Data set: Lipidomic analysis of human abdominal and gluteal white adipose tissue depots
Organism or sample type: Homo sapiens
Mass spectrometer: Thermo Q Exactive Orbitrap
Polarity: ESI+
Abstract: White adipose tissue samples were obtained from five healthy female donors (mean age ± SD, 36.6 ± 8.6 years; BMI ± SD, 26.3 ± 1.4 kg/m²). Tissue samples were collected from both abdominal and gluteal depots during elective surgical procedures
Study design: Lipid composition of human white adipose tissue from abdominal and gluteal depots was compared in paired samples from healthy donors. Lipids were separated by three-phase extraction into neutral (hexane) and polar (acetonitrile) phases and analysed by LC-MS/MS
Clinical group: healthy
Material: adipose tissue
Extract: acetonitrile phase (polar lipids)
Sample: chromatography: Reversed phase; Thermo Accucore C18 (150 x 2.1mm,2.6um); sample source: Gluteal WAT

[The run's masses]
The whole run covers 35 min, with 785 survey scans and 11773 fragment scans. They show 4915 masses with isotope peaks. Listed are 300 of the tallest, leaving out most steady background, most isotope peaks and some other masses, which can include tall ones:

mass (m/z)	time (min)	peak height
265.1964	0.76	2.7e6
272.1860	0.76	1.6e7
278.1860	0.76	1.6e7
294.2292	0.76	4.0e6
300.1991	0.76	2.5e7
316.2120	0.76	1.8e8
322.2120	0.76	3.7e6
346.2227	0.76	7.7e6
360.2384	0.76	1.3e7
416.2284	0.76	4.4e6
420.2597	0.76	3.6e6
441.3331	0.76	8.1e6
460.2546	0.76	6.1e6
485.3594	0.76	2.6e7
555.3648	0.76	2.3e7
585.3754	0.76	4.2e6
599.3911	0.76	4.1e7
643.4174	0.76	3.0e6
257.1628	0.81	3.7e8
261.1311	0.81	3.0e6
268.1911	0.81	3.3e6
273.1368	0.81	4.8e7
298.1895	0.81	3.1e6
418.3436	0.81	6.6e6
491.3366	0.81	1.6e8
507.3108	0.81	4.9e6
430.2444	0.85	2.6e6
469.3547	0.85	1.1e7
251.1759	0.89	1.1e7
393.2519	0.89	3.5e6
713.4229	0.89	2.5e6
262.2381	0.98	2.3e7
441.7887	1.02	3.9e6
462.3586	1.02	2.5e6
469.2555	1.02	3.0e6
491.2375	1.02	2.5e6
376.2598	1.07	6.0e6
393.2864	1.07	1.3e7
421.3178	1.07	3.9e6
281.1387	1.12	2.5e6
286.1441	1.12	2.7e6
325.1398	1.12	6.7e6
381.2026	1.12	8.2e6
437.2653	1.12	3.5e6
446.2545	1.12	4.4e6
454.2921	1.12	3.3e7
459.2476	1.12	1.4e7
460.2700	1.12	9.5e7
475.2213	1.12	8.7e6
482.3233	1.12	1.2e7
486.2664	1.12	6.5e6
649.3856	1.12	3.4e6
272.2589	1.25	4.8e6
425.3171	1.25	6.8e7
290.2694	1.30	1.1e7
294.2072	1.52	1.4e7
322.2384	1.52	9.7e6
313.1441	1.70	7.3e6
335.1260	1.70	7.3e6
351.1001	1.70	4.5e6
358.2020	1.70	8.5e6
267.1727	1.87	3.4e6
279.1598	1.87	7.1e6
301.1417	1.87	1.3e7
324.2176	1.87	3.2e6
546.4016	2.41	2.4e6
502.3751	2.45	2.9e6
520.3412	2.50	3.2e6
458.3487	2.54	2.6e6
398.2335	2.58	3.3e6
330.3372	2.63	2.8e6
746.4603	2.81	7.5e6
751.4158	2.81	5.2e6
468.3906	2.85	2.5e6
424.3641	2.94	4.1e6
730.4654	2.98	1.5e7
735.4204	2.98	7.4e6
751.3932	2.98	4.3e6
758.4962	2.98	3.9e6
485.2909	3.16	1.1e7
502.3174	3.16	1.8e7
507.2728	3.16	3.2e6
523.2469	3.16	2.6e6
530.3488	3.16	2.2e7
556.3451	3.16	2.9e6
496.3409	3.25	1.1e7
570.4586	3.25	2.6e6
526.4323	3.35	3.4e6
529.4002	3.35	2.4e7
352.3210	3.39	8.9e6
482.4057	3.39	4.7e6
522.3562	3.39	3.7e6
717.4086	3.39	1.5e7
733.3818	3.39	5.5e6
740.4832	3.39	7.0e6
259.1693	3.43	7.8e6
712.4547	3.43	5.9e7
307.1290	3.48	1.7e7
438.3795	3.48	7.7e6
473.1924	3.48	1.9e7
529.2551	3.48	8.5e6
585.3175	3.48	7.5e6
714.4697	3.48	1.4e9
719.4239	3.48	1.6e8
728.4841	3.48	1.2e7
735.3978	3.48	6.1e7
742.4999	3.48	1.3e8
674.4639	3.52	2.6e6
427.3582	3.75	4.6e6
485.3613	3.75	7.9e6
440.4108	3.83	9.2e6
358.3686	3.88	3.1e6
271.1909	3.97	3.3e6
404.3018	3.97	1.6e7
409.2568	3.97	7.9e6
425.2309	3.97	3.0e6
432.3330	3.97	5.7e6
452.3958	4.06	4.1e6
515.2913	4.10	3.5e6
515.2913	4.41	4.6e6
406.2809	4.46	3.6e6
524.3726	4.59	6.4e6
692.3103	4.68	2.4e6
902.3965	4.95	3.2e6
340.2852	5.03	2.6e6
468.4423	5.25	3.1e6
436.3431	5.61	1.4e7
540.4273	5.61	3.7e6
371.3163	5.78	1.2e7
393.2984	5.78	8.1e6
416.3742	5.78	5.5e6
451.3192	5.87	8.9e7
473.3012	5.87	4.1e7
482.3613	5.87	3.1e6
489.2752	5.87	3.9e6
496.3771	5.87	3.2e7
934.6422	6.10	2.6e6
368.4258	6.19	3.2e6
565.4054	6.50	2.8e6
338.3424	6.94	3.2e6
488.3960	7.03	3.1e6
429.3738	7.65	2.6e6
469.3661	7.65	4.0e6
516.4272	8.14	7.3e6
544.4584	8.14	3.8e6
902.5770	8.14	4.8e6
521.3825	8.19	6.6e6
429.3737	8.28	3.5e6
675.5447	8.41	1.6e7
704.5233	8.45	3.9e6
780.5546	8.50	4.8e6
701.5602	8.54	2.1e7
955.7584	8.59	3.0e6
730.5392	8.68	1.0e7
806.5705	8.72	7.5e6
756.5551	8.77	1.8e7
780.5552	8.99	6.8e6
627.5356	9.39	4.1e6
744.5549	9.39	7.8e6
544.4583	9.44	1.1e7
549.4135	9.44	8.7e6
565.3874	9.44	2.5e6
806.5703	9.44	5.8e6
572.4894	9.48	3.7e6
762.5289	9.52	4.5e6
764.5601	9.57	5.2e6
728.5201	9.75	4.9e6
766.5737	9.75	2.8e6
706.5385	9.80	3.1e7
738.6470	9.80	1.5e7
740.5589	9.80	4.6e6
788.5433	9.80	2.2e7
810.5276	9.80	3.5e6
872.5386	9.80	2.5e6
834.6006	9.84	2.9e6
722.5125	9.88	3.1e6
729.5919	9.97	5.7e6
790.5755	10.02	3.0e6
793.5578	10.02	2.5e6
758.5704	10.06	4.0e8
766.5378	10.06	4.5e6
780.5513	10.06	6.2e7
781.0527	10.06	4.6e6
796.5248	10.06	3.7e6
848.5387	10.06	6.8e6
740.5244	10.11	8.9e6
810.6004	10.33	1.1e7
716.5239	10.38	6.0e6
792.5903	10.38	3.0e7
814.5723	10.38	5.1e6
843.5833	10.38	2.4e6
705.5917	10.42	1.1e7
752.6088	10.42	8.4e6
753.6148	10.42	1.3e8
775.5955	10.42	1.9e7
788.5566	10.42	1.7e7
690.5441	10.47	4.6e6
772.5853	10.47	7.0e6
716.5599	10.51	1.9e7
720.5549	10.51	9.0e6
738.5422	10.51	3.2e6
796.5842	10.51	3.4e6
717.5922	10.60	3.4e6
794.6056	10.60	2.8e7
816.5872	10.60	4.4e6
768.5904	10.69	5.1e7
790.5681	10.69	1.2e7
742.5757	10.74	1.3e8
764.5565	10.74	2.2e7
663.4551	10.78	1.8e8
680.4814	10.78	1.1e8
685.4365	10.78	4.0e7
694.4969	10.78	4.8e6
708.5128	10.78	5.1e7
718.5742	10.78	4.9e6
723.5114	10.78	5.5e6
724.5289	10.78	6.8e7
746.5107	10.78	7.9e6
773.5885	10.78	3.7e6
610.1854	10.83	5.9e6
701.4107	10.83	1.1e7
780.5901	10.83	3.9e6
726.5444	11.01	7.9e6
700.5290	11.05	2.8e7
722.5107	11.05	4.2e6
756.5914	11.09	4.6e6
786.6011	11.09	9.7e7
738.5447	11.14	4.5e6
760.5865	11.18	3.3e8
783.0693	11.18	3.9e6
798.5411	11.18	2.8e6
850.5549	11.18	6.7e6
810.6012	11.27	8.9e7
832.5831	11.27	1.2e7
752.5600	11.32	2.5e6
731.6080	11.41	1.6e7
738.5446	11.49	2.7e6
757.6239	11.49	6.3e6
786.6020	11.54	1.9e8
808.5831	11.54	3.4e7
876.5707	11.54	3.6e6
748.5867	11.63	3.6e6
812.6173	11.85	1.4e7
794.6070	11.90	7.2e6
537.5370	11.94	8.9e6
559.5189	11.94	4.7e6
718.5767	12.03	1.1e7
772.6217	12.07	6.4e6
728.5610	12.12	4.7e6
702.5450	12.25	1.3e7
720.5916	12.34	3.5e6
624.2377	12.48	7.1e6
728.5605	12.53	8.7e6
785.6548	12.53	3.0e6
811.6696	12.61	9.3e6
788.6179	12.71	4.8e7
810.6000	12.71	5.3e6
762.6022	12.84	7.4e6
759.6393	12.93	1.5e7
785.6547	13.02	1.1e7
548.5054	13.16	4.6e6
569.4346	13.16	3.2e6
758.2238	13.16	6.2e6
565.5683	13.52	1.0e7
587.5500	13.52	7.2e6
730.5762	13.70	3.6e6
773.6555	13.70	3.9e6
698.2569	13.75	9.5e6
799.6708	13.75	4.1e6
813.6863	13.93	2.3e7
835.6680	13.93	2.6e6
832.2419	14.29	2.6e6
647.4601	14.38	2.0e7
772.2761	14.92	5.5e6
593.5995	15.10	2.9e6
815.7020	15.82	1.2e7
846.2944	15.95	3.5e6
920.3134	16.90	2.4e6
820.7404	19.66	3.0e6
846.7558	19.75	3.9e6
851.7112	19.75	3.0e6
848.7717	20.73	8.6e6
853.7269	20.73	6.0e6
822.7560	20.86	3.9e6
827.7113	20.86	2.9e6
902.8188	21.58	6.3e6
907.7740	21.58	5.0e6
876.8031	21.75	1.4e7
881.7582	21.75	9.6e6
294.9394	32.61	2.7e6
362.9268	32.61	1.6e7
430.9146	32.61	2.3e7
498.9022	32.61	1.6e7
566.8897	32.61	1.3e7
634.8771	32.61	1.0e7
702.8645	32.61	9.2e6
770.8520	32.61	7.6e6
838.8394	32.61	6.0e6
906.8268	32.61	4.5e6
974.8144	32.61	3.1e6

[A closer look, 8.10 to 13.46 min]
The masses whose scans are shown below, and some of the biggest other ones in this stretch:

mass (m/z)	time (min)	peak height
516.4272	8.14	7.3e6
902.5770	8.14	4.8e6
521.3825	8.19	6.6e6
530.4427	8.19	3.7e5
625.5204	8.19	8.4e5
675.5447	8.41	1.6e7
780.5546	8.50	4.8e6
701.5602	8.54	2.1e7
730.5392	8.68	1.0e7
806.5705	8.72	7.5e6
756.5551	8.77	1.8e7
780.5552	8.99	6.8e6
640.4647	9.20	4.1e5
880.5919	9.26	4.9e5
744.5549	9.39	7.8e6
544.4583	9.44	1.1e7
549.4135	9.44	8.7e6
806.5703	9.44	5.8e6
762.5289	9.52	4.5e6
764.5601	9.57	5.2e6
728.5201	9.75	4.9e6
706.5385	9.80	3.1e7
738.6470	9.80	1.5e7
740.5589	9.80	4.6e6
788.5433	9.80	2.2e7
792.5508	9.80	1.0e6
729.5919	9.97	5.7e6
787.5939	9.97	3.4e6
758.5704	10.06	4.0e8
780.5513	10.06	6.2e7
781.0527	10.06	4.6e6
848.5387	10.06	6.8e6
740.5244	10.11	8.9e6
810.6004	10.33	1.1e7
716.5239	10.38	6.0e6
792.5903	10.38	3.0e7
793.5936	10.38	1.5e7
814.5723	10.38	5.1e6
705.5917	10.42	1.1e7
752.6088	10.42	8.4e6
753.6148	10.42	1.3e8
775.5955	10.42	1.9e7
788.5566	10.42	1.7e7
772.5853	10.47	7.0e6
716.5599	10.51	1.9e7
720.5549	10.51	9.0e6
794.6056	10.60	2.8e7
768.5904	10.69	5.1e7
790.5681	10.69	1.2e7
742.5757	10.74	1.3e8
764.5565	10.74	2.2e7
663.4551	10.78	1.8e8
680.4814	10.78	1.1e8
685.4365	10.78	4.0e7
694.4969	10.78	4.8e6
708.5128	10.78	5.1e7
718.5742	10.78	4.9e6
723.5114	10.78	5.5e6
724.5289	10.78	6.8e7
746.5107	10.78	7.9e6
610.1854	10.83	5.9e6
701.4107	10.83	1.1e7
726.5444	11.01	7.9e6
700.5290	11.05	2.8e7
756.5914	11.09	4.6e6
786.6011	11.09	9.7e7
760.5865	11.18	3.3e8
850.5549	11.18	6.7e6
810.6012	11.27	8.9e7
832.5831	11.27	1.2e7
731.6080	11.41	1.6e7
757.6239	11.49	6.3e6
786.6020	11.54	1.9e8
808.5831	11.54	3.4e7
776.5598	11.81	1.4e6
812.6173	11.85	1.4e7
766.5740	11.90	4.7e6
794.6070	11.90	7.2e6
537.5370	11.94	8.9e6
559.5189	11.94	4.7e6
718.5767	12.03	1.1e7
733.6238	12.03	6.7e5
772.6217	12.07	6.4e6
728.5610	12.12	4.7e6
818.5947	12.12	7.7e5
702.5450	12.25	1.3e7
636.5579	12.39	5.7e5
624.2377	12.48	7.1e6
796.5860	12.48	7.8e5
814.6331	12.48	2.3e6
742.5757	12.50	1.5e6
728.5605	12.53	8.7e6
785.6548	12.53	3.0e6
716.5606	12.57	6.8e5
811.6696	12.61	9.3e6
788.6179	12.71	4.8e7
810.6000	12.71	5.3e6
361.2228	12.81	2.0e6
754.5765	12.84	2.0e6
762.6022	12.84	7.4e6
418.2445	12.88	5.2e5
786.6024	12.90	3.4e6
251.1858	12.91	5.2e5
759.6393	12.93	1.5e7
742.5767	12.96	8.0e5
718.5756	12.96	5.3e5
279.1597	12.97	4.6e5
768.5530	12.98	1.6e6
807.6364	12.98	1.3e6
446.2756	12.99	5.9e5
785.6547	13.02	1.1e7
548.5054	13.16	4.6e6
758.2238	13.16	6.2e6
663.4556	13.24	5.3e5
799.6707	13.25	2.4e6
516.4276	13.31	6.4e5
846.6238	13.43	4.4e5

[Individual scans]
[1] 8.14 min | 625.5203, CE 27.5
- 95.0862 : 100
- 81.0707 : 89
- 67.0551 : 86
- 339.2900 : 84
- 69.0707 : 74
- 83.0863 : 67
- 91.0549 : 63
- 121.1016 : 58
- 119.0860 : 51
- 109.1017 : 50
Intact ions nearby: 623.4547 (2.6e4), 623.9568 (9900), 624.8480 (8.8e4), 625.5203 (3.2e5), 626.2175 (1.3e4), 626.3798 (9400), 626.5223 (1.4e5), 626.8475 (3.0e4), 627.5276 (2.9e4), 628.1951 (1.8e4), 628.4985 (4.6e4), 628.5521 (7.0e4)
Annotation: Ion formula C41H69O4+; adduct and structure open. Estimated probability 0.99. Likely class: Glycerolipids.
Assigned peaks: 67.0551 C5H7+; 69.0707 C5H9+; 81.0707 C6H9+; 83.0863 C6H11+; 91.0549 C7H7+; 95.0862 C7H11+; 109.1017 C8H13+; 119.0860 C9H11+; 121.1016 C9H13+; 339.2900 C21H39O3+

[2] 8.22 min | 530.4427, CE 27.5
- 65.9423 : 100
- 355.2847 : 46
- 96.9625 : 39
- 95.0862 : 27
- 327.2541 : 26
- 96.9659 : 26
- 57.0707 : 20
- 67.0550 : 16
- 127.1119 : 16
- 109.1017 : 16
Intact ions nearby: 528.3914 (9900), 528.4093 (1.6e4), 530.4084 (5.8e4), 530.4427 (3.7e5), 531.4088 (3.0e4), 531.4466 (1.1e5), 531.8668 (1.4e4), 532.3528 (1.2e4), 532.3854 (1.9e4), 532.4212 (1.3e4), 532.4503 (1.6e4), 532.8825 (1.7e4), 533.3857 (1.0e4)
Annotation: Tentative composition C30H60NO6+. Some main peaks are unassigned, so the spectrum may be mixed.

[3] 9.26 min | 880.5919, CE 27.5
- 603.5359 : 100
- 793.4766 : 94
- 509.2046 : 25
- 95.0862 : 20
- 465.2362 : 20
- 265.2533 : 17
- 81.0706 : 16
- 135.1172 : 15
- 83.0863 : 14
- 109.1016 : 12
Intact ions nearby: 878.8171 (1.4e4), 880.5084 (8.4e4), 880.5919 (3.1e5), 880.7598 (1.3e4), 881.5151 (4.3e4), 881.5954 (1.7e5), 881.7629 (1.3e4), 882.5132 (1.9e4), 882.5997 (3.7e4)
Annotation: Tentative composition C45H87NO13P+. Estimated probability 0.87. Likely class: Glycerophospholipids.
Assigned peaks: 81.0706 C6H9+; 83.0863 C6H11+; 95.0862 C7H11+; 109.1016 C8H13+; 135.1172 C10H15+; 265.2533 C18H33O+; 509.2046 C21H36NO11P+•; 603.5359 C39H71O4+

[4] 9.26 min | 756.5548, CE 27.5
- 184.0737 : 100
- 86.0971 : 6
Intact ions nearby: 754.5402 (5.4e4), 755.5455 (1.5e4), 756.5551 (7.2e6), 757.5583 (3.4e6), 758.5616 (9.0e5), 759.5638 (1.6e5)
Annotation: Ion C42H79NO8P+, likely [M+H]+ of C42H78NO8P; structure open. Estimated probability 0.93. Likely class: Glycerophospholipids.
Assigned peaks: 86.0971 C5H12N+; 184.0737 C5H15NO4P+

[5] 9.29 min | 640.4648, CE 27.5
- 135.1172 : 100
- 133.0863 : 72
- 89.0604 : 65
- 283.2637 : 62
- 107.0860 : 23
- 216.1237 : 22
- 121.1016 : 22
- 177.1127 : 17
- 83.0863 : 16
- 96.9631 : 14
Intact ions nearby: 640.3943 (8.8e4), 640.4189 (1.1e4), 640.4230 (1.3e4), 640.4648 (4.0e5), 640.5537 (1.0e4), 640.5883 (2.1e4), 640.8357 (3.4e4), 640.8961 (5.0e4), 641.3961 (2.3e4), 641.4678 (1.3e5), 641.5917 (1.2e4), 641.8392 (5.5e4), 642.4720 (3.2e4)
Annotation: Tentative composition C32H66NO11+. This spectrum alone may not be enough to confirm it. Estimated probability 0.79.
Assigned peaks: 83.0863 C6H11+; 89.0604 C4H9O2+; 107.0860 C8H11+; 121.1016 C9H13+; 133.0863 C6H13O3+; 135.1172 C10H15+; 177.1127 C8H17O4+; 216.1237 C10H18NO4+; 283.2637 C18H35O2+

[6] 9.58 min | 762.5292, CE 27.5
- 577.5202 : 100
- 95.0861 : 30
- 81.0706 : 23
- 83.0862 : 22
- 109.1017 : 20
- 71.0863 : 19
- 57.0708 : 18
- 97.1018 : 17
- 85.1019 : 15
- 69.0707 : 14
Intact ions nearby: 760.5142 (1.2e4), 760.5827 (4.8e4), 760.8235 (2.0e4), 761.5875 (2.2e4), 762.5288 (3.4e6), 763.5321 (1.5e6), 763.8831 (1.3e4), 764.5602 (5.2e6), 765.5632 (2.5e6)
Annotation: Ion formula C40H77NO10P+; adduct and structure open. Estimated probability 1.00. Likely class: Glycerophospholipids.
Assigned peaks: 57.0708 C4H9+; 69.0707 C5H9+; 71.0863 C5H11+; 81.0706 C6H9+; 83.0862 C6H11+; 85.1019 C6H13+; 95.0861 C7H11+; 97.1018 C7H13+; 109.1017 C8H13+; 577.5202 C37H69O4+

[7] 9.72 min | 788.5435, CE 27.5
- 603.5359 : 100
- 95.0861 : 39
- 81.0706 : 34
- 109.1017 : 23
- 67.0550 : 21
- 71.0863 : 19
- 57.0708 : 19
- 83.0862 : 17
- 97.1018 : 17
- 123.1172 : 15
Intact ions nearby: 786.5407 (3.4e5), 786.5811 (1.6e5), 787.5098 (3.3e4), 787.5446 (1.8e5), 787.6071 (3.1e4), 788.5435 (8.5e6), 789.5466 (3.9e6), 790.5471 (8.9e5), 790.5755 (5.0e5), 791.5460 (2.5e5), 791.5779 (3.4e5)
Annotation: Ion formula C42H79NO10P+; adduct and structure open. Estimated probability 0.98. Likely class: Glycerophospholipids.
Assigned peaks: 57.0708 C4H9+; 67.0550 C5H7+; 71.0863 C5H11+; 81.0706 C6H9+; 83.0862 C6H11+; 95.0861 C7H11+; 97.1018 C7H13+; 109.1017 C8H13+; 123.1172 C9H15+; 603.5359 C39H71O4+

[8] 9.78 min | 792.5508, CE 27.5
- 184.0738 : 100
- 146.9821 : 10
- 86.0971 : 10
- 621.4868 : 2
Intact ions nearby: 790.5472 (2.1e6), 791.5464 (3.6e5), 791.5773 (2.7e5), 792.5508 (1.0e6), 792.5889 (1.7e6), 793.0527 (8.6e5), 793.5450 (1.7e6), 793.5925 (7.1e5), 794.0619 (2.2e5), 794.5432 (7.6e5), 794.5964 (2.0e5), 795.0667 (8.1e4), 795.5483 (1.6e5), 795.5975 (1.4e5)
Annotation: Reads as multiply charged ion. Another ion of the same compound would help confirm this. Estimated probability 0.90. The spectrum may be mixed.

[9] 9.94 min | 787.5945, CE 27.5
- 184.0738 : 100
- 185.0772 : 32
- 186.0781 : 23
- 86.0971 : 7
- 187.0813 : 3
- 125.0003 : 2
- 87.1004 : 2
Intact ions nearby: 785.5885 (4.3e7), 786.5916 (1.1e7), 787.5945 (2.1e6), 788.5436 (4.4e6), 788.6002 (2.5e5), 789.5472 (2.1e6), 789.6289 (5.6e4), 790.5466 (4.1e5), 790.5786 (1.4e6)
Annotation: Tentative composition C43H84N2O8P+. Another ion of the same compound would help confirm this. Estimated probability 0.55.
Assigned peaks: 86.0971 C5H12N+; 184.0738 C5H15NO4P+

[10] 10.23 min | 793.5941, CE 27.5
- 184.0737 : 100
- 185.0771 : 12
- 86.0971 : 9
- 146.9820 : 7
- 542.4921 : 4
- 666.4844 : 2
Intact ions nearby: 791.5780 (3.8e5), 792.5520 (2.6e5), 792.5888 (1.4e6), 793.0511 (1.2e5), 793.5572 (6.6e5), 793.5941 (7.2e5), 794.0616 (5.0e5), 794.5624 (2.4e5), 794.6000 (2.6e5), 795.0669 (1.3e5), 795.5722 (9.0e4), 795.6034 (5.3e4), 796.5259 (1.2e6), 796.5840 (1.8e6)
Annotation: Probably PC O-38:6, C46H82NO7P, as [M+H]+. The selected precursor is its M+1 isotope peak. Estimated probability 0.87. The spectrum may be mixed.

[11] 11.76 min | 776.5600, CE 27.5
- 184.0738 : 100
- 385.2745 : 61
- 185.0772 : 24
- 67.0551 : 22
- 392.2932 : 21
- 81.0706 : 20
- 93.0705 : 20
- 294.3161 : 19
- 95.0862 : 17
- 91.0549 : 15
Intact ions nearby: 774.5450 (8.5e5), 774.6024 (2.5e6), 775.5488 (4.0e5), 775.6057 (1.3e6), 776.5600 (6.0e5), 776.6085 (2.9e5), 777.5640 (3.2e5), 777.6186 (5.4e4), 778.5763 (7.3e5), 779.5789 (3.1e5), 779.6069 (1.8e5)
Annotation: Tentative composition C45H79NO7P+. Estimated probability 0.85. Likely class: Glycerophospholipids.
Assigned peaks: 67.0551 C5H7+; 81.0706 C6H9+; 91.0549 C7H7+; 93.0705 C7H9+; 95.0862 C7H11+; 184.0738 C5H15NO4P+; 294.3161 C20H40N+; 385.2745 C25H37O3+; 392.2932 C20H43NO4P+

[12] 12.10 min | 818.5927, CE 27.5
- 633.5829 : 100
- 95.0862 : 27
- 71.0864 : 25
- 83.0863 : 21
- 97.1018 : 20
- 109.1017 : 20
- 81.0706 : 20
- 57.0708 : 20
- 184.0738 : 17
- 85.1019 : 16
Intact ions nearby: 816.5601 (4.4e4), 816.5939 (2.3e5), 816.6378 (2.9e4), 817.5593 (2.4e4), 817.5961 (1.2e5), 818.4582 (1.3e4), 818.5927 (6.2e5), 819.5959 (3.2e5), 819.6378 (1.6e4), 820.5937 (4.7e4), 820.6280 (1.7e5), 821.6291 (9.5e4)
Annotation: Ion C44H85NO10P+, likely [M+H]+ of C44H84NO10P; structure open. Estimated probability 0.96. Likely class: Glycerophospholipids.
Assigned peaks: 57.0708 C4H9+; 71.0864 C5H11+; 81.0706 C6H9+; 83.0863 C6H11+; 85.1019 C6H13+; 95.0862 C7H11+; 97.1018 C7H13+; 109.1017 C8H13+; 184.0738 C5H15NO4P+; 633.5829 C41H77O4+

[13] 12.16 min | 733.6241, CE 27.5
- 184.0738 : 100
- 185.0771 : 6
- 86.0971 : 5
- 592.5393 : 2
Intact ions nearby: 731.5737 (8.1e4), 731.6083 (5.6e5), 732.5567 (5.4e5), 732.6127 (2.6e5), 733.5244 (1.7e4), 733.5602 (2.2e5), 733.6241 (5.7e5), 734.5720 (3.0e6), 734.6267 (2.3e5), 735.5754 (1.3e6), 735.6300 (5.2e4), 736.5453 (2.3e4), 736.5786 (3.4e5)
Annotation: [M+H]+ of SM 36:0;O2, C41H85N2O6P (rule-based lipid annotation). Sum composition; the individual chains are not resolved.
Assigned peaks: 86.0971 C5H12N+; 184.0738 C5H15NO4P+

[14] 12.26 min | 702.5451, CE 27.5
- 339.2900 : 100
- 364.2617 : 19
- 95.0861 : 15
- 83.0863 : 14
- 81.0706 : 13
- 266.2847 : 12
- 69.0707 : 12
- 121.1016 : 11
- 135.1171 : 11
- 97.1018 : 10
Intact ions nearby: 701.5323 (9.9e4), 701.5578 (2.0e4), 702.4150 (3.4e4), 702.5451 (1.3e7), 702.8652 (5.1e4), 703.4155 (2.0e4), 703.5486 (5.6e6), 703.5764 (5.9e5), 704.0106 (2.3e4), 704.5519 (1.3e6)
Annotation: Ion formula C39H77NO7P+; adduct and structure open. Estimated probability 0.99. Likely class: Glycerophospholipids.
Assigned peaks: 69.0707 C5H9+; 81.0706 C6H9+; 83.0863 C6H11+; 95.0861 C7H11+; 97.1018 C7H13+; 121.1016 C9H13+; 135.1171 C10H15+; 266.2847 C18H36N+; 339.2900 C21H39O3+; 364.2617 C18H39NO4P+

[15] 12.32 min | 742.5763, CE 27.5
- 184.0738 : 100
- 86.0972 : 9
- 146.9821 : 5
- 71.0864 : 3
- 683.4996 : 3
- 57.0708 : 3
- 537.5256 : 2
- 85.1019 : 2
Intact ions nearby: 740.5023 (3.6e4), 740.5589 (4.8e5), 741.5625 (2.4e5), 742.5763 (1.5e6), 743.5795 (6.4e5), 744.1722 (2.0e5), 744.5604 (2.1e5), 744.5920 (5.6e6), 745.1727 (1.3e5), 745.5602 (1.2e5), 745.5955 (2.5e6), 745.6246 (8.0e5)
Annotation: Ion C42H81NO7P+, likely [M+H]+ of C42H80NO7P; structure open. Estimated probability 0.98. Likely class: Glycerophospholipids.
Assigned peaks: 86.0972 C5H12N+; 184.0738 C5H15NO4P+

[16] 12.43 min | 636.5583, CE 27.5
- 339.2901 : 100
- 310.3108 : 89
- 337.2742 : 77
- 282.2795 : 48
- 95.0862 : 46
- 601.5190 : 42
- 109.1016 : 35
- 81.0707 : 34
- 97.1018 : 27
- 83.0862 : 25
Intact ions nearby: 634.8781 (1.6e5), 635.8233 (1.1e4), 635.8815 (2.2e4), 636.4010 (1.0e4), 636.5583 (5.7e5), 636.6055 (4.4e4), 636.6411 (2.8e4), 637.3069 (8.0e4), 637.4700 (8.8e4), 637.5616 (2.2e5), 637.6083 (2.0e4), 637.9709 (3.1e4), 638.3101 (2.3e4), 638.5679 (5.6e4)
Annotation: Ion formula C39H74NO5+; adduct and structure open. Estimated probability 0.98. Likely class: Glycerolipids.
Assigned peaks: 81.0707 C6H9+; 83.0862 C6H11+; 95.0862 C7H11+; 97.1018 C7H13+; 109.1016 C8H13+; 282.2795 C18H36NO+; 310.3108 C20H40NO+; 337.2742 C21H37O3+; 339.2901 C21H39O3+

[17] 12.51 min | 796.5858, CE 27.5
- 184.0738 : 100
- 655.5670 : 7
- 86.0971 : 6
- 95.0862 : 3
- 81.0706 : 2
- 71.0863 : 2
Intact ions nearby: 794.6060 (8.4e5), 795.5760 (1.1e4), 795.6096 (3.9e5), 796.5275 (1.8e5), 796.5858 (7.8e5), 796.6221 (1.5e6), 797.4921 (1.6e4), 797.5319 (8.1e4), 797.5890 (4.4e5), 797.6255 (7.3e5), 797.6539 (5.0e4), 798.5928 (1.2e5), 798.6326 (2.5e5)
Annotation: Ion formula C45H83NO8P+; adduct and structure open. Estimated probability 0.94. Likely class: Glycerophospholipids.
Assigned peaks: 86.0971 C5H12N+; 184.0738 C5H15NO4P+; 655.5670 C43H75O4+

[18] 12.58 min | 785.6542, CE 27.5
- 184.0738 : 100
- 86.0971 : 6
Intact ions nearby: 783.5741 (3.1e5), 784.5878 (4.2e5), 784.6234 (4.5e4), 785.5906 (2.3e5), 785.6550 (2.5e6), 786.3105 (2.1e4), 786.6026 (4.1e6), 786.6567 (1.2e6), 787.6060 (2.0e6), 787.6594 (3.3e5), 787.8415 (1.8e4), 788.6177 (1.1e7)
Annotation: [M+H]+ of SM 40:2;O2, C45H89N2O6P. Estimated probability 0.96.
Assigned peaks: 86.0971 C5H12N+; 184.0738 C5H15NO4P+

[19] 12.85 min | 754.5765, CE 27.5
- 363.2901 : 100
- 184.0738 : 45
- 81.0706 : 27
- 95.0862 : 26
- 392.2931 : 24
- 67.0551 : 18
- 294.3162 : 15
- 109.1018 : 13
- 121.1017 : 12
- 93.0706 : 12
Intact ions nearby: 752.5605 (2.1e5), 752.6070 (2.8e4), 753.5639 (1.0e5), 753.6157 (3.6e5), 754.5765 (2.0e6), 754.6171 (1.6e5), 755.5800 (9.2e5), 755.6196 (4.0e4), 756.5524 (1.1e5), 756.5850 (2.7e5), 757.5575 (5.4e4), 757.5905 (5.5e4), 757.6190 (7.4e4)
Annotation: Ion formula C43H81NO7P+; adduct and structure open. Estimated probability 1.00. Likely class: Glycerophospholipids.
Assigned peaks: 67.0551 C5H7+; 81.0706 C6H9+; 93.0706 C7H9+; 95.0862 C7H11+; 109.1018 C8H13+; 121.1017 C9H13+; 184.0738 C5H15NO4P+; 294.3162 C20H40N+; 363.2901 C23H39O3+; 392.2931 C20H43NO4P+

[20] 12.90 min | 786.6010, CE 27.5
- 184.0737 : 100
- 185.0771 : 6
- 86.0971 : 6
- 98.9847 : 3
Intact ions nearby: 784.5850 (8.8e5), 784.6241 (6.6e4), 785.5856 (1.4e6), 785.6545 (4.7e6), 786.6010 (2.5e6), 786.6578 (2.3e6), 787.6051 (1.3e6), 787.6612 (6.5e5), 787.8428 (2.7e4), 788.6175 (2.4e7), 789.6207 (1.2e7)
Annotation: [M+H]+ of PC 36:2, C44H84NO8P (rule-based lipid annotation).
Assigned peaks: 86.0971 C5H12N+; 184.0737 C5H15NO4P+

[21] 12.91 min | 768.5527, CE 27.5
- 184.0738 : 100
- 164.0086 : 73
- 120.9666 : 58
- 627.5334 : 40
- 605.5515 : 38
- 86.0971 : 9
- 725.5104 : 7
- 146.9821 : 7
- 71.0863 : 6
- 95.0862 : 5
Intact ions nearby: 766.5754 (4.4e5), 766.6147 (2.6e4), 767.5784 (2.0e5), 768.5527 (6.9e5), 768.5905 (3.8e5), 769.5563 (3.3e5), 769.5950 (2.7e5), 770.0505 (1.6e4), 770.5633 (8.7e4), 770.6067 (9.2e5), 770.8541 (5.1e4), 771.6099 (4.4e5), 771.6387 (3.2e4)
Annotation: Ion formula C41H80NNaO8P+; adduct and structure open. Estimated probability 0.97. Likely class: Glycerophospholipids.
Assigned peaks: 71.0863 C5H11+; 86.0971 C5H12N+; 95.0862 C7H11+; 146.9821 C2H5NaO4P+; 164.0086 C2H8NNaO4P+; 627.5334 C39H72NaO4+; 725.5104 C39H75NaO8P+

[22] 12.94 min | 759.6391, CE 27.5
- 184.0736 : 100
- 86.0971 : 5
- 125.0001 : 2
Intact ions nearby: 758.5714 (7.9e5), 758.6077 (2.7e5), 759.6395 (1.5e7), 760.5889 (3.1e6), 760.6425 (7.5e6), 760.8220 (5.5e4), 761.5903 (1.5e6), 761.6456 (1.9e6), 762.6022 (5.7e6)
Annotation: Ion C43H88N2O6P+, likely [M+H]+ of C43H87N2O6P; structure open. Estimated probability 0.99. Likely class: Sphingolipids.
Assigned peaks: 86.0971 C5H12N+; 184.0736 C5H15NO4P+

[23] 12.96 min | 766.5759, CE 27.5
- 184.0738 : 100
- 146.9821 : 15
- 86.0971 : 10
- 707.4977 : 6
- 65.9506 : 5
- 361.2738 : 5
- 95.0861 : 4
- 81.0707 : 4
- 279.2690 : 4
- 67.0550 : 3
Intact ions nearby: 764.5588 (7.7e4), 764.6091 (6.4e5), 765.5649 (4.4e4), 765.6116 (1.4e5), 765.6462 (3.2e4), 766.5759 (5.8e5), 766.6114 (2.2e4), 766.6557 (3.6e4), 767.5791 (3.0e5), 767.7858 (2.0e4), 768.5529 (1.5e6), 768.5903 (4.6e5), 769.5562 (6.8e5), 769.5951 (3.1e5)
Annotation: Tentative composition C44H81NO7P+. Estimated probability 0.89. Likely class: Glycerophospholipids.
Assigned peaks: 86.0971 C5H12N+; 184.0738 C5H15NO4P+

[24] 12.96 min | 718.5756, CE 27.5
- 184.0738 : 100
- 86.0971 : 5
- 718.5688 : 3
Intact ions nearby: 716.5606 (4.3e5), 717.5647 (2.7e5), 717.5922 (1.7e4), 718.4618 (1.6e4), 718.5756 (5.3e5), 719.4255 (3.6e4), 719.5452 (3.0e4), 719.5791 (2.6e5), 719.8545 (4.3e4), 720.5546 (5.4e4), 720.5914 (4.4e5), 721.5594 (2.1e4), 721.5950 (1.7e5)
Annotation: [M+H]+ of PC O-32:1, C40H80NO7P. Estimated probability 0.98.
Assigned peaks: 86.0971 C5H12N+; 184.0738 C5H15NO4P+; 718.5688 C40H81NO7P+ (precursor)

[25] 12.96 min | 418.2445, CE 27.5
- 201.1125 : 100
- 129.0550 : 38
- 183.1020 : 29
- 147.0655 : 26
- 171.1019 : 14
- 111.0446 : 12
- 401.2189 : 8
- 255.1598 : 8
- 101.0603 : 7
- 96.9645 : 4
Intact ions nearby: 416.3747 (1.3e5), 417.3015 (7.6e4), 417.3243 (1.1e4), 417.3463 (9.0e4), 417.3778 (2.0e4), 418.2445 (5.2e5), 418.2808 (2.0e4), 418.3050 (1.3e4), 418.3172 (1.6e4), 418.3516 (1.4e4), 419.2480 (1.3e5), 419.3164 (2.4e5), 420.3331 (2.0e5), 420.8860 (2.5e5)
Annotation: Ion formula C20H36NO8+; adduct and structure open. Estimated probability 1.00.
Assigned peaks: 101.0603 C5H9O2+; 111.0446 C6H7O2+; 129.0550 C6H9O3+; 147.0655 C6H11O4+; 171.1019 C9H15O3+; 183.1020 C10H15O3+; 201.1125 C10H17O4+; 255.1598 C14H23O4+; 401.2189 C20H33O8+

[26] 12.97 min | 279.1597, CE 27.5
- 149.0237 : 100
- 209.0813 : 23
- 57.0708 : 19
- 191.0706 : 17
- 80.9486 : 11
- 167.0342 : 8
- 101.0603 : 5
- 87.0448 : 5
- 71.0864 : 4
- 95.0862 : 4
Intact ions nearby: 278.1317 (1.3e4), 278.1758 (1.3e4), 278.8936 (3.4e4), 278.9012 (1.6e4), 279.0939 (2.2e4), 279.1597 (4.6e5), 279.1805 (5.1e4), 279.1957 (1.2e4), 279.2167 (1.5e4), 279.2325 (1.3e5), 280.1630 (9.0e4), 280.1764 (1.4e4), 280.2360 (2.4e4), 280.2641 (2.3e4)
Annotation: Ion C16H23O4+, likely [M+H]+ of C16H22O4; structure open. Estimated probability 0.97. Likely class: Benzene and substituted derivatives.
Assigned peaks: 57.0708 C4H9+; 71.0864 C5H11+; 87.0448 C4H7O2+; 95.0862 C7H11+; 101.0603 C5H9O2+; 149.0237 C8H5O3+; 167.0342 C8H7O4+; 191.0706 C11H11O3+; 209.0813 C11H13O4+
Possible structures for C16H22O4 [M+H]+ (probability): 0.06 2-O-pentan-2-yl 1-O-propyl benzene-1,2-dicarboxylate, CCCOC(=O)c1ccccc1C(=O)OC(C)CCC; 0.04 Dibutyl phthalate, CCCCOC(=O)c1ccccc1C(=O)OCCCC; 0.03 Diisobutyl phthalate, CC(C)COC(=O)c1ccccc1C(=O)OCC(C)C; 0.87 something else

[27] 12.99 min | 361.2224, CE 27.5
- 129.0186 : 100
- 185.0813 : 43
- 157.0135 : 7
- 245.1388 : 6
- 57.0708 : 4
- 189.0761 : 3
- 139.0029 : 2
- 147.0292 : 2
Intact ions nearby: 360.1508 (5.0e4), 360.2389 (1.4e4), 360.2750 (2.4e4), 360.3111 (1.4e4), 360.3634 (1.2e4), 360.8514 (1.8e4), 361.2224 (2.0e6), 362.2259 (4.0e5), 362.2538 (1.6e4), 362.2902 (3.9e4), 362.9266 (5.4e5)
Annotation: Putatively Tributyl citrate (C18H32O7, [M+H]+): CCCCOC(=O)CC(O)(CC(=O)OCCCC)C(=O)OCCCC. Compound class: Organic acids and derivatives > Carboxylic acids and derivatives.
Assigned peaks: 57.0708 C4H9+ (*CCCC); 129.0186 C5H5O4+; 157.0135 C6H5O5+; 185.0813 C9H13O4+

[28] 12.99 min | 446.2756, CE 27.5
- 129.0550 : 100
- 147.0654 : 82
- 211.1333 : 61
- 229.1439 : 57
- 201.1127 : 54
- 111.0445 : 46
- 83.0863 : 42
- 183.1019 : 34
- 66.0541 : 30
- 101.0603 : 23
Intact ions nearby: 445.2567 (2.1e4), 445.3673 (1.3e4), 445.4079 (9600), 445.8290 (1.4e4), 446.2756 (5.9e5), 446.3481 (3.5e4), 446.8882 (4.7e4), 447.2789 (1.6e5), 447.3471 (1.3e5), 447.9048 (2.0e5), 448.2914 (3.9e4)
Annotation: Ion C22H40NO8+, likely [M+NH4]+ of C22H36O8; structure open. Estimated probability 0.92.
Assigned peaks: 83.0863 C6H11+; 101.0603 C5H9O2+; 111.0445 C6H7O2+; 129.0550 C6H9O3+; 147.0654 C6H11O4+; 183.1019 C10H15O3+; 201.1127 C10H17O4+; 211.1333 C12H19O3+; 229.1439 C12H21O4+
Possible structures for C22H36O8 [M+NH4]+ (probability): 0.09 O=C1CCCCC(=O)OCCCCOC(=O)CCCCC(=O)OCCCCCCO1 (in silico); 0.04 CC1(C)COC(=O)CCCCC(=O)OCC(C)(C)COC(=O)CCCCC(=O)OC1; 0.03 O=C1CCCCCCC(=O)OCCCCOC(=O)CCCCC(=O)OCCCCO1 (in silico); 0.84 something else

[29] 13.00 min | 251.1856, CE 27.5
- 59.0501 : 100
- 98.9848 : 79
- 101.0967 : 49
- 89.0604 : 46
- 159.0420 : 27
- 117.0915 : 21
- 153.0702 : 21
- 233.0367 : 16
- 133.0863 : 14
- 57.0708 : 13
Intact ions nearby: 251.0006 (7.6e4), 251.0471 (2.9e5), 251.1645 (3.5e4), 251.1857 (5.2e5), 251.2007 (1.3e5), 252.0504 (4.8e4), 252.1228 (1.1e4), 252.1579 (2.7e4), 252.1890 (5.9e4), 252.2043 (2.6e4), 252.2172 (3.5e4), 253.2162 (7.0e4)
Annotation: Ion C12H27O5+, likely [M+H]+ of C12H26O5; structure open. Estimated probability 0.97.
Assigned peaks: 57.0708 C4H9+; 59.0501 C3H7O+; 89.0604 C4H9O2+; 101.0967 C6H13O+; 117.0915 C6H13O2+; 133.0863 C6H13O3+

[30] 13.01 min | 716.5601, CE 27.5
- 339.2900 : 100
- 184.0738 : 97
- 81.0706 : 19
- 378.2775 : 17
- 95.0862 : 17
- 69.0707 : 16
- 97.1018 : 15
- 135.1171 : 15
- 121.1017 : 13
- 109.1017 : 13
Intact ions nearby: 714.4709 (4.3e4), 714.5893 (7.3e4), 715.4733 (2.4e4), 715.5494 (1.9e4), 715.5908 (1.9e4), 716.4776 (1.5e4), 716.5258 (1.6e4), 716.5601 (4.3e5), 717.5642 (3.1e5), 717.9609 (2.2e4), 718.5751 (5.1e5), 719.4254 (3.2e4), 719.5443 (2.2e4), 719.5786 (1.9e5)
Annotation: ether phosphatidylcholine; PC O-32:2; C40H78NO7P; [M+H]+.
Assigned peaks: 69.0707 C5H9+; 81.0706 C6H9+; 95.0862 C7H11+; 97.1018 C7H13+; 109.1017 C8H13+; 121.1017 C9H13+; 135.1171 C10H15+; 184.0738 C5H15NO4P+; 339.2900 C21H39O3+; 378.2775 C19H41NO4P+

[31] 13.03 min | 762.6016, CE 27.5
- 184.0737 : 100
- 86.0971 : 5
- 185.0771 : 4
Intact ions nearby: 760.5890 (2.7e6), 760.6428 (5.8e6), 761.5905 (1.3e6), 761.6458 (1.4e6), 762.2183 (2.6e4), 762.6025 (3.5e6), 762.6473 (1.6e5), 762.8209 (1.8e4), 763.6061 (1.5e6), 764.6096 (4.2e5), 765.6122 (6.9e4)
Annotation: Lipid: PC 34:0 (C42H84NO8P, [M+H]+). Sum composition; the individual chains are not resolved.
Assigned peaks: 86.0971 C5H12N+; 184.0737 C5H15NO4P+

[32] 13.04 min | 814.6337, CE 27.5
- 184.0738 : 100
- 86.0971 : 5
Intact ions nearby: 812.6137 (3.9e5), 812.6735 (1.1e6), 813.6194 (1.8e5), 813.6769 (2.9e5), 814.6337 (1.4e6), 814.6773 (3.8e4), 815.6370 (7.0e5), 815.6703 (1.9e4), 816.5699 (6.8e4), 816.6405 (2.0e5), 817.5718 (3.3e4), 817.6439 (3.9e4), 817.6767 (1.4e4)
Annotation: Level 3: PC 38:2 | C46H88NO8P | [M+H]+. Sum composition; the individual chains are not resolved.
Assigned peaks: 86.0971 C5H12N+; 184.0738 C5H15NO4P+

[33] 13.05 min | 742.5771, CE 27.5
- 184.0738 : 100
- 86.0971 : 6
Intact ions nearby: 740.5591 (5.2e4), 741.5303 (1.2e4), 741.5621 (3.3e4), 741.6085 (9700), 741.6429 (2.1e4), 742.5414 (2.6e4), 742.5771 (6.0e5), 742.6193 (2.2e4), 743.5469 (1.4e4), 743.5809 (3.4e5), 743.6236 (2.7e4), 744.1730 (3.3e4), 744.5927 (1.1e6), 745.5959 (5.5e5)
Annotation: ether phosphatidylcholine; PC O-34:3; C42H80NO7P; [M+H]+. Sum composition; the individual chains are not resolved.
Assigned peaks: 86.0971 C5H12N+; 184.0738 C5H15NO4P+

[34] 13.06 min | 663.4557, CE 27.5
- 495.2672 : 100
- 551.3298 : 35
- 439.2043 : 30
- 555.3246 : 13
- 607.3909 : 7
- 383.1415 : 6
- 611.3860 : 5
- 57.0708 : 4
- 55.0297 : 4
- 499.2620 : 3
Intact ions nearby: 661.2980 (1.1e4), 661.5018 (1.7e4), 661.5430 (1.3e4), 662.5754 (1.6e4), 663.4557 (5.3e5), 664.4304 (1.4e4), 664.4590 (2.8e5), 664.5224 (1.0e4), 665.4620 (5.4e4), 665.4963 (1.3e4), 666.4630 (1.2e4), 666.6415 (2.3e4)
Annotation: Neutral formula C42H63O4P ([M+H]+); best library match Tris(2,4-di-tert-butylphenyl)phosphate, SMILES CC(C)(C)c1ccc(OP(=O)(Oc2ccc(C(C)(C)C)cc2C(C)(C)C)Oc2ccc(C(C)(C)C)cc2C(C)(C)C)c(C(C)(C)C)c1. Belongs to Organic phosphoric acids and derivatives.
Assigned peaks: 383.1415 C22H24O4P+; 439.2043 C26H32O4P+; 495.2672 C30H40O4P+; 551.3298 C34H48O4P+

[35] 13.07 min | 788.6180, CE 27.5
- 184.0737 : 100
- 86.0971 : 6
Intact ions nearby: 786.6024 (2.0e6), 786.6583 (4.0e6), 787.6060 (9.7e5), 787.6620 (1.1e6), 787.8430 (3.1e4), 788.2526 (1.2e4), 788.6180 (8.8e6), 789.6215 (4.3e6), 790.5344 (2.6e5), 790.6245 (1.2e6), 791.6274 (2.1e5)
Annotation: phosphatidylcholine; PC 36:1; C44H86NO8P; [M+H]+.
Assigned peaks: 86.0971 C5H12N+; 184.0737 C5H15NO4P+

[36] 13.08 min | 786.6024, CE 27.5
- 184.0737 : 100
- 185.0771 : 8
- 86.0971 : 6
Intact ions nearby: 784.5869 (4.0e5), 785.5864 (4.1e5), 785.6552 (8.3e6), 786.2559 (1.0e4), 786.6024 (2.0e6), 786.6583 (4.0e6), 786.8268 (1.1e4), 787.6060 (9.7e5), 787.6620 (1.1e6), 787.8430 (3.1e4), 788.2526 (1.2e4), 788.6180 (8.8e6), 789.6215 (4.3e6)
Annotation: Ion formula C44H85NO8P+; adduct and structure open. Estimated probability 1.00. Likely class: Glycerophospholipids.
Assigned peaks: 86.0971 C5H12N+; 184.0737 C5H15NO4P+

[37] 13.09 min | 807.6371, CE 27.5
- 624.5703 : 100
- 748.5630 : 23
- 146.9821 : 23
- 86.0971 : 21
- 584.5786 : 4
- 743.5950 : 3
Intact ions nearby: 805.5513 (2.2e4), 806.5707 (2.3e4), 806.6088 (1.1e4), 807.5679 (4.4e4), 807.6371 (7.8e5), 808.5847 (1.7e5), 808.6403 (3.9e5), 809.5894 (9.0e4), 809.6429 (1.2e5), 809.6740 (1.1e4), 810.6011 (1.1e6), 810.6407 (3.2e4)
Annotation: [M+Na]+ of SM 40:2;O2, C45H89N2O6P. Estimated probability 0.94.
Assigned peaks: 86.0971 C5H12N+; 146.9821 C2H5NaO4P+; 624.5703 C40H75NNaO2+; 748.5630 C42H80NNaO6P+

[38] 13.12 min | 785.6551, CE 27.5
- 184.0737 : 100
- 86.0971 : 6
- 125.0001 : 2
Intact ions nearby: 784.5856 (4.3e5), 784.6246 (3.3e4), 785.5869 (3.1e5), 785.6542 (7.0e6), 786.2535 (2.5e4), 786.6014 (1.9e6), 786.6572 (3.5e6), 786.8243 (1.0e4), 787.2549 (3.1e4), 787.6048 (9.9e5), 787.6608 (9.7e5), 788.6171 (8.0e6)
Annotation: Elutes with scan 37, and the two masses fit one molecule, C45H89N2O6P, as [M+Na]+ there and [M+H]+ here. [M+H]+ of SM 40:2;O2, C45H89N2O6P (rule-based lipid annotation). Sum composition; the individual chains are not resolved.
Assigned peaks: 86.0971 C5H12N+; 184.0737 C5H15NO4P+

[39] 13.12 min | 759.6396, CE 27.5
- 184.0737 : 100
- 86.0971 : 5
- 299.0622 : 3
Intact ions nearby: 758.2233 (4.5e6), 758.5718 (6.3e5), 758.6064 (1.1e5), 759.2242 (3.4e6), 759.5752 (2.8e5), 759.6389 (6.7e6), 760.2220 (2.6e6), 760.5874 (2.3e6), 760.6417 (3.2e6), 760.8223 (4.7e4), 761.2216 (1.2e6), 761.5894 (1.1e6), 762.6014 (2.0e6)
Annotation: SM 38:1;O2, C43H87N2O6P, [M+H]+; sphingomyelin by its class-specific fragments. Sum composition; the individual chains are not resolved.
Assigned peaks: 86.0971 C5H12N+; 184.0737 C5H15NO4P+

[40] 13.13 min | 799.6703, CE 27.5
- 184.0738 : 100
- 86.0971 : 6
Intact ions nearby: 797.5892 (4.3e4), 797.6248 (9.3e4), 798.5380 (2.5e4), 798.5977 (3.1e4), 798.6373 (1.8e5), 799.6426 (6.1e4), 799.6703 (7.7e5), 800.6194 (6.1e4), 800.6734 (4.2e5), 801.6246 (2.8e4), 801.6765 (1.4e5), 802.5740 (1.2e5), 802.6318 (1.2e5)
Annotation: [M+H]+ of SM 41:2;O2, C46H91N2O6P. Estimated probability 0.97.
Assigned peaks: 86.0971 C5H12N+; 184.0738 C5H15NO4P+

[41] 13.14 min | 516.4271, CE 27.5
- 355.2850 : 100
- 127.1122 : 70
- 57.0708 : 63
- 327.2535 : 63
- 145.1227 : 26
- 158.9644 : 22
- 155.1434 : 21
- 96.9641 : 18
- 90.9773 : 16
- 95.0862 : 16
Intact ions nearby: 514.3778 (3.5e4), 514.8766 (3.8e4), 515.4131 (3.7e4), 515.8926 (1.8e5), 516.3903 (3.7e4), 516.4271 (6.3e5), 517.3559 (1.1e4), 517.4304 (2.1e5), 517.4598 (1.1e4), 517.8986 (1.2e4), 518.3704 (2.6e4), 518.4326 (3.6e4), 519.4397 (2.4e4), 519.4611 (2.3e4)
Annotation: Ion C29H58NO6+, likely [M+NH4]+ of C29H54O6; structure open. Estimated probability 0.98. Likely class: Glycerolipids.
Assigned peaks: 57.0708 C4H9+; 95.0862 C7H11+; 127.1122 C8H15O+; 145.1227 C8H17O2+; 155.1434 C10H19O+; 327.2535 C19H35O4+; 355.2850 C21H39O4+

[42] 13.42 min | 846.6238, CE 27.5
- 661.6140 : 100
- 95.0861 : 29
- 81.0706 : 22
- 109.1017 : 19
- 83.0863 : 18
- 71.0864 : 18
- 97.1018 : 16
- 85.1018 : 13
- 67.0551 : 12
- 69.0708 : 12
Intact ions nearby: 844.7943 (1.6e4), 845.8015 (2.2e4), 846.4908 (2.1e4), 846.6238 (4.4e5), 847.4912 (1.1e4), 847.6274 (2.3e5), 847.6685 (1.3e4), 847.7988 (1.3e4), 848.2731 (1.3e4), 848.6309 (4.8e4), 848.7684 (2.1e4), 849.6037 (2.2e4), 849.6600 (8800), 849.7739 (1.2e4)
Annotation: Ion formula C46H89NO10P+; adduct and structure open. Estimated probability 0.99. Likely class: Glycerophospholipids.
Assigned peaks: 67.0551 C5H7+; 69.0708 C5H9+; 71.0864 C5H11+; 81.0706 C6H9+; 83.0863 C6H11+; 85.1018 C6H13+; 95.0861 C7H11+; 97.1018 C7H13+; 109.1017 C8H13+; 661.6140 C43H81O4+

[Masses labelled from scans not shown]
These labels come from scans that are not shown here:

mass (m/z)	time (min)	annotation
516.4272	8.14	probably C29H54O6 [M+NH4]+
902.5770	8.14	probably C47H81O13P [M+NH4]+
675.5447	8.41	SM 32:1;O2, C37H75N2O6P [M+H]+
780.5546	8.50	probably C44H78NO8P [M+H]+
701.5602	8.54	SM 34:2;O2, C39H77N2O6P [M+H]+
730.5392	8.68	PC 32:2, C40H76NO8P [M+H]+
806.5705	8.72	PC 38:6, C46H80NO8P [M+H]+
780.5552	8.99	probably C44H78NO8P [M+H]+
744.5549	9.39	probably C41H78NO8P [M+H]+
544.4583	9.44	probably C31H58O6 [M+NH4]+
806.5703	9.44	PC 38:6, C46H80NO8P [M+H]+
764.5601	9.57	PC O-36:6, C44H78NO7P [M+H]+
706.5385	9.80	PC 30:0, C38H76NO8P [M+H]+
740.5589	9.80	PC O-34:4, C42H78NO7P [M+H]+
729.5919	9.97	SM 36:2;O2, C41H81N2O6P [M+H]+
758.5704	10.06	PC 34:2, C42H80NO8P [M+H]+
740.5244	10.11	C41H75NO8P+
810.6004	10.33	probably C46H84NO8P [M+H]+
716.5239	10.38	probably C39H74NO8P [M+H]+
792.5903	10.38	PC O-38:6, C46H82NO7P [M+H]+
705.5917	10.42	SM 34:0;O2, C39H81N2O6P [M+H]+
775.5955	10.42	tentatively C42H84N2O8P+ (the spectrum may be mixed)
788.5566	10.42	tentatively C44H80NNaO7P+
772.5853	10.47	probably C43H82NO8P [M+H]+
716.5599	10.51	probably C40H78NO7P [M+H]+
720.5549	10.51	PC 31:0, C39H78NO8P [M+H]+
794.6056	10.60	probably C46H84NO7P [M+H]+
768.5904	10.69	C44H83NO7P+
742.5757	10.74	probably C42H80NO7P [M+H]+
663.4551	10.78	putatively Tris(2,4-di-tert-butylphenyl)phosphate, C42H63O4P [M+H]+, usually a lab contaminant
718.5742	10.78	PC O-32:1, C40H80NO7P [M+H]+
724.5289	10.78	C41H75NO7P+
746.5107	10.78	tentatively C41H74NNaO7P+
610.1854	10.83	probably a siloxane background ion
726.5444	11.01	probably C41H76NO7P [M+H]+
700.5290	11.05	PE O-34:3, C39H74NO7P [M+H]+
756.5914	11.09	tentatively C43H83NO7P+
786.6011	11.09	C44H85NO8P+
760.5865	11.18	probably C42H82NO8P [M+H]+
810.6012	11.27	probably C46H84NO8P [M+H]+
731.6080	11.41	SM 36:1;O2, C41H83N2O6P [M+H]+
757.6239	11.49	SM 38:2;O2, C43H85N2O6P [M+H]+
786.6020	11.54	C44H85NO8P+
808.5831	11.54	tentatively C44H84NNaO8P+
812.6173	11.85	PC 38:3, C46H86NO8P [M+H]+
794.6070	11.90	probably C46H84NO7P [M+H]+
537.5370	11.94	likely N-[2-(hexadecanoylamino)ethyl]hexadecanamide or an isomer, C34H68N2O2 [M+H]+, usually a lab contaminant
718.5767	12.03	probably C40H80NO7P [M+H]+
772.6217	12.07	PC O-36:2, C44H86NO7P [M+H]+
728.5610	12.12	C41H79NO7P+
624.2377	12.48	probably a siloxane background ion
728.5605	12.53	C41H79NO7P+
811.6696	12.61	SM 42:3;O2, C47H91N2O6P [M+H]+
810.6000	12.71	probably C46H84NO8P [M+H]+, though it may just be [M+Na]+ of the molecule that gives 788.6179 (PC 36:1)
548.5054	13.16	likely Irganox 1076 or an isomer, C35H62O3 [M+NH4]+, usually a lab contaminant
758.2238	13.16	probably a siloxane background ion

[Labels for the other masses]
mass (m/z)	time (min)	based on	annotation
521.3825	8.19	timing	probably [M+Na]+ of the molecule that gives 516.4272 (C29H54O6)
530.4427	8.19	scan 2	tentatively C30H60NO6+ (the spectrum may be mixed)
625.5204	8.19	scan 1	C41H69O4+
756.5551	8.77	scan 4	probably C42H78NO8P [M+H]+
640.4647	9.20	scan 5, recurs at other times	tentatively C32H66NO11+ (perhaps background, or a peak's tail)
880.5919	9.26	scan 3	tentatively C45H87NO13P+
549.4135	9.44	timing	probably [M+Na]+ of the molecule that gives 544.4583 (C31H58O6)
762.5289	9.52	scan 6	C40H77NO10P+
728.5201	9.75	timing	probably [M+Na]+ of the molecule that gives 706.5385 (PC 30:0)
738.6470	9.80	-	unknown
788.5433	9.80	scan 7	C42H79NO10P+
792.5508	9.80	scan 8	probably a multiply charged ion
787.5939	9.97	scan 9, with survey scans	probably an isotope peak of 784.5844, and not the ion that its scan alone suggests
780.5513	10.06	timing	probably [M+Na]+ of the molecule that gives 758.5704 (PC 34:2)
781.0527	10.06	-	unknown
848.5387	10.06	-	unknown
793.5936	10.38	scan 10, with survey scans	probably an isotope peak of 792.5903
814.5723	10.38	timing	probably [M+Na]+ of the molecule that gives 792.5903 (PC O-38:6)
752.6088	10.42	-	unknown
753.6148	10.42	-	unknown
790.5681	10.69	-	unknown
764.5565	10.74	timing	probably [M+Na]+ of the molecule that gives 742.5757 (C42H80NO7P)
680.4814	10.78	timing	probably [M+NH4]+ of the molecule that gives 663.4551 (putatively Tris(2,4-di-tert-butylphenyl)phosphate), usually a lab contaminant
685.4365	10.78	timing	probably [M+Na]+ of the molecule that gives 663.4551 (putatively Tris(2,4-di-tert-butylphenyl)phosphate), usually a lab contaminant
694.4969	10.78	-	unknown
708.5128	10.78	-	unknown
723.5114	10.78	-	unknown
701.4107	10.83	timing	probably [M+K]+ of the molecule that gives 663.4551 (putatively Tris(2,4-di-tert-butylphenyl)phosphate), usually a lab contaminant
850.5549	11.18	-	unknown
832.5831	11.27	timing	probably [M+Na]+ of the molecule that gives 810.6012 (C46H84NO8P)
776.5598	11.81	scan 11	tentatively C45H79NO7P+
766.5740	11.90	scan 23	tentatively C44H81NO7P+
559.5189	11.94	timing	probably [M+Na]+ of the molecule that gives 537.5370 (likely N-[2-(hexadecanoylamino)ethyl]hexadecanamide or an isomer), usually a lab contaminant
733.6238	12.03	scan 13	SM 36:0;O2, C41H85N2O6P [M+H]+
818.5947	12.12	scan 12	probably C44H84NO10P [M+H]+
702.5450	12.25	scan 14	C39H77NO7P+
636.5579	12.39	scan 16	C39H74NO5+
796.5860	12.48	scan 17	C45H83NO8P+
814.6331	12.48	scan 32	PC 38:2, C46H88NO8P [M+H]+
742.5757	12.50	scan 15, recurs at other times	probably C42H80NO7P [M+H]+ (perhaps background, or a peak's tail)
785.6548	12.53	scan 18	SM 40:2;O2, C45H89N2O6P [M+H]+
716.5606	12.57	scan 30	PC O-32:2, C40H78NO7P [M+H]+
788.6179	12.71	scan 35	PC 36:1, C44H86NO8P [M+H]+
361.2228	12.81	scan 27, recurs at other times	putatively Tributyl citrate, C18H32O7 [M+H]+, usually a lab contaminant (perhaps background, or a peak's tail)
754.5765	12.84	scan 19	C43H81NO7P+
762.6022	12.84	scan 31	PC 34:0, C42H84NO8P [M+H]+
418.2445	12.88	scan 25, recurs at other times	C20H36NO8+ (perhaps background, or a peak's tail)
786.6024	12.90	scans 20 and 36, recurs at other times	PC 36:2, C44H84NO8P [M+H]+ (perhaps background, or a peak's tail)
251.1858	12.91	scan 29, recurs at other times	probably C12H26O5 [M+H]+ (perhaps background, or a peak's tail)
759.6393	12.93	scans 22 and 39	SM 38:1;O2, C43H87N2O6P [M+H]+
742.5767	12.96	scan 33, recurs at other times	PC O-34:3, C42H80NO7P [M+H]+ (perhaps background, or a peak's tail)
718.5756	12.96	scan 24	PC O-32:1, C40H80NO7P [M+H]+
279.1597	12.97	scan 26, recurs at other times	probably C16H22O4 [M+H]+ (perhaps background, or a peak's tail)
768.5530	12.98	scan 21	C41H80NNaO8P+
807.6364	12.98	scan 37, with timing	probably [M+Na]+ of the molecule that gives 785.6547 (SM 40:2;O2)
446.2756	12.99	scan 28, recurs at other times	probably C22H36O8 [M+NH4]+ (perhaps background, or a peak's tail)
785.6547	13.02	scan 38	SM 40:2;O2, C45H89N2O6P [M+H]+
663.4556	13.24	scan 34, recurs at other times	putatively Tris(2,4-di-tert-butylphenyl)phosphate, C42H63O4P [M+H]+, usually a lab contaminant (perhaps background, or a peak's tail)
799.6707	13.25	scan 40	SM 41:2;O2, C46H91N2O6P [M+H]+
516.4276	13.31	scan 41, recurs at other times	probably C29H54O6 [M+NH4]+ (perhaps background, or a peak's tail)
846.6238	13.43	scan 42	C46H89NO10P+

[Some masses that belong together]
- At 8.14 min, 2 masses probably come from one molecule, C29H54O6: 516.4272 [M+NH4]+ and 521.3825 [M+Na]+.
- At 9.44 min, 2 masses probably come from one molecule, C31H58O6: 544.4583 [M+NH4]+ and 549.4135 [M+Na]+.
- At 9.80 min, 2 masses probably come from one molecule, PC 30:0 (C38H76NO8P): 706.5385 [M+H]+ and 728.5201 [M+Na]+.
- At 10.06 min, 2 masses probably come from one molecule, PC 34:2 (C42H80NO8P): 758.5704 [M+H]+ and 780.5513 [M+Na]+.
- At 10.38 min, 2 masses probably come from one molecule, PC O-38:6 (C46H82NO7P): 792.5903 [M+H]+ and 814.5723 [M+Na]+.
- At 10.74 min, 2 masses probably come from one molecule, C42H80NO7P: 742.5757 [M+H]+ and 764.5565 [M+Na]+.
- At 10.78 min, 4 masses probably come from one molecule, putatively Tris(2,4-di-tert-butylphenyl)phosphate (C42H63O4P), usually a lab contaminant: 663.4551 [M+H]+, 685.4365 [M+Na]+, 680.4814 [M+NH4]+ and 701.4107 [M+K]+.
- At 11.27 min, 2 masses probably come from one molecule, C46H84NO8P: 810.6012 [M+H]+ and 832.5831 [M+Na]+.
- At 11.94 min, 2 masses probably come from one molecule, likely N-[2-(hexadecanoylamino)ethyl]hexadecanamide or an isomer (C34H68N2O2), usually a lab contaminant: 537.5370 [M+H]+ and 559.5189 [M+Na]+.
- At 13.02 min, 2 masses probably come from one molecule, SM 40:2;O2 (C45H89N2O6P): 785.6547 [M+H]+ and 807.6364 [M+Na]+.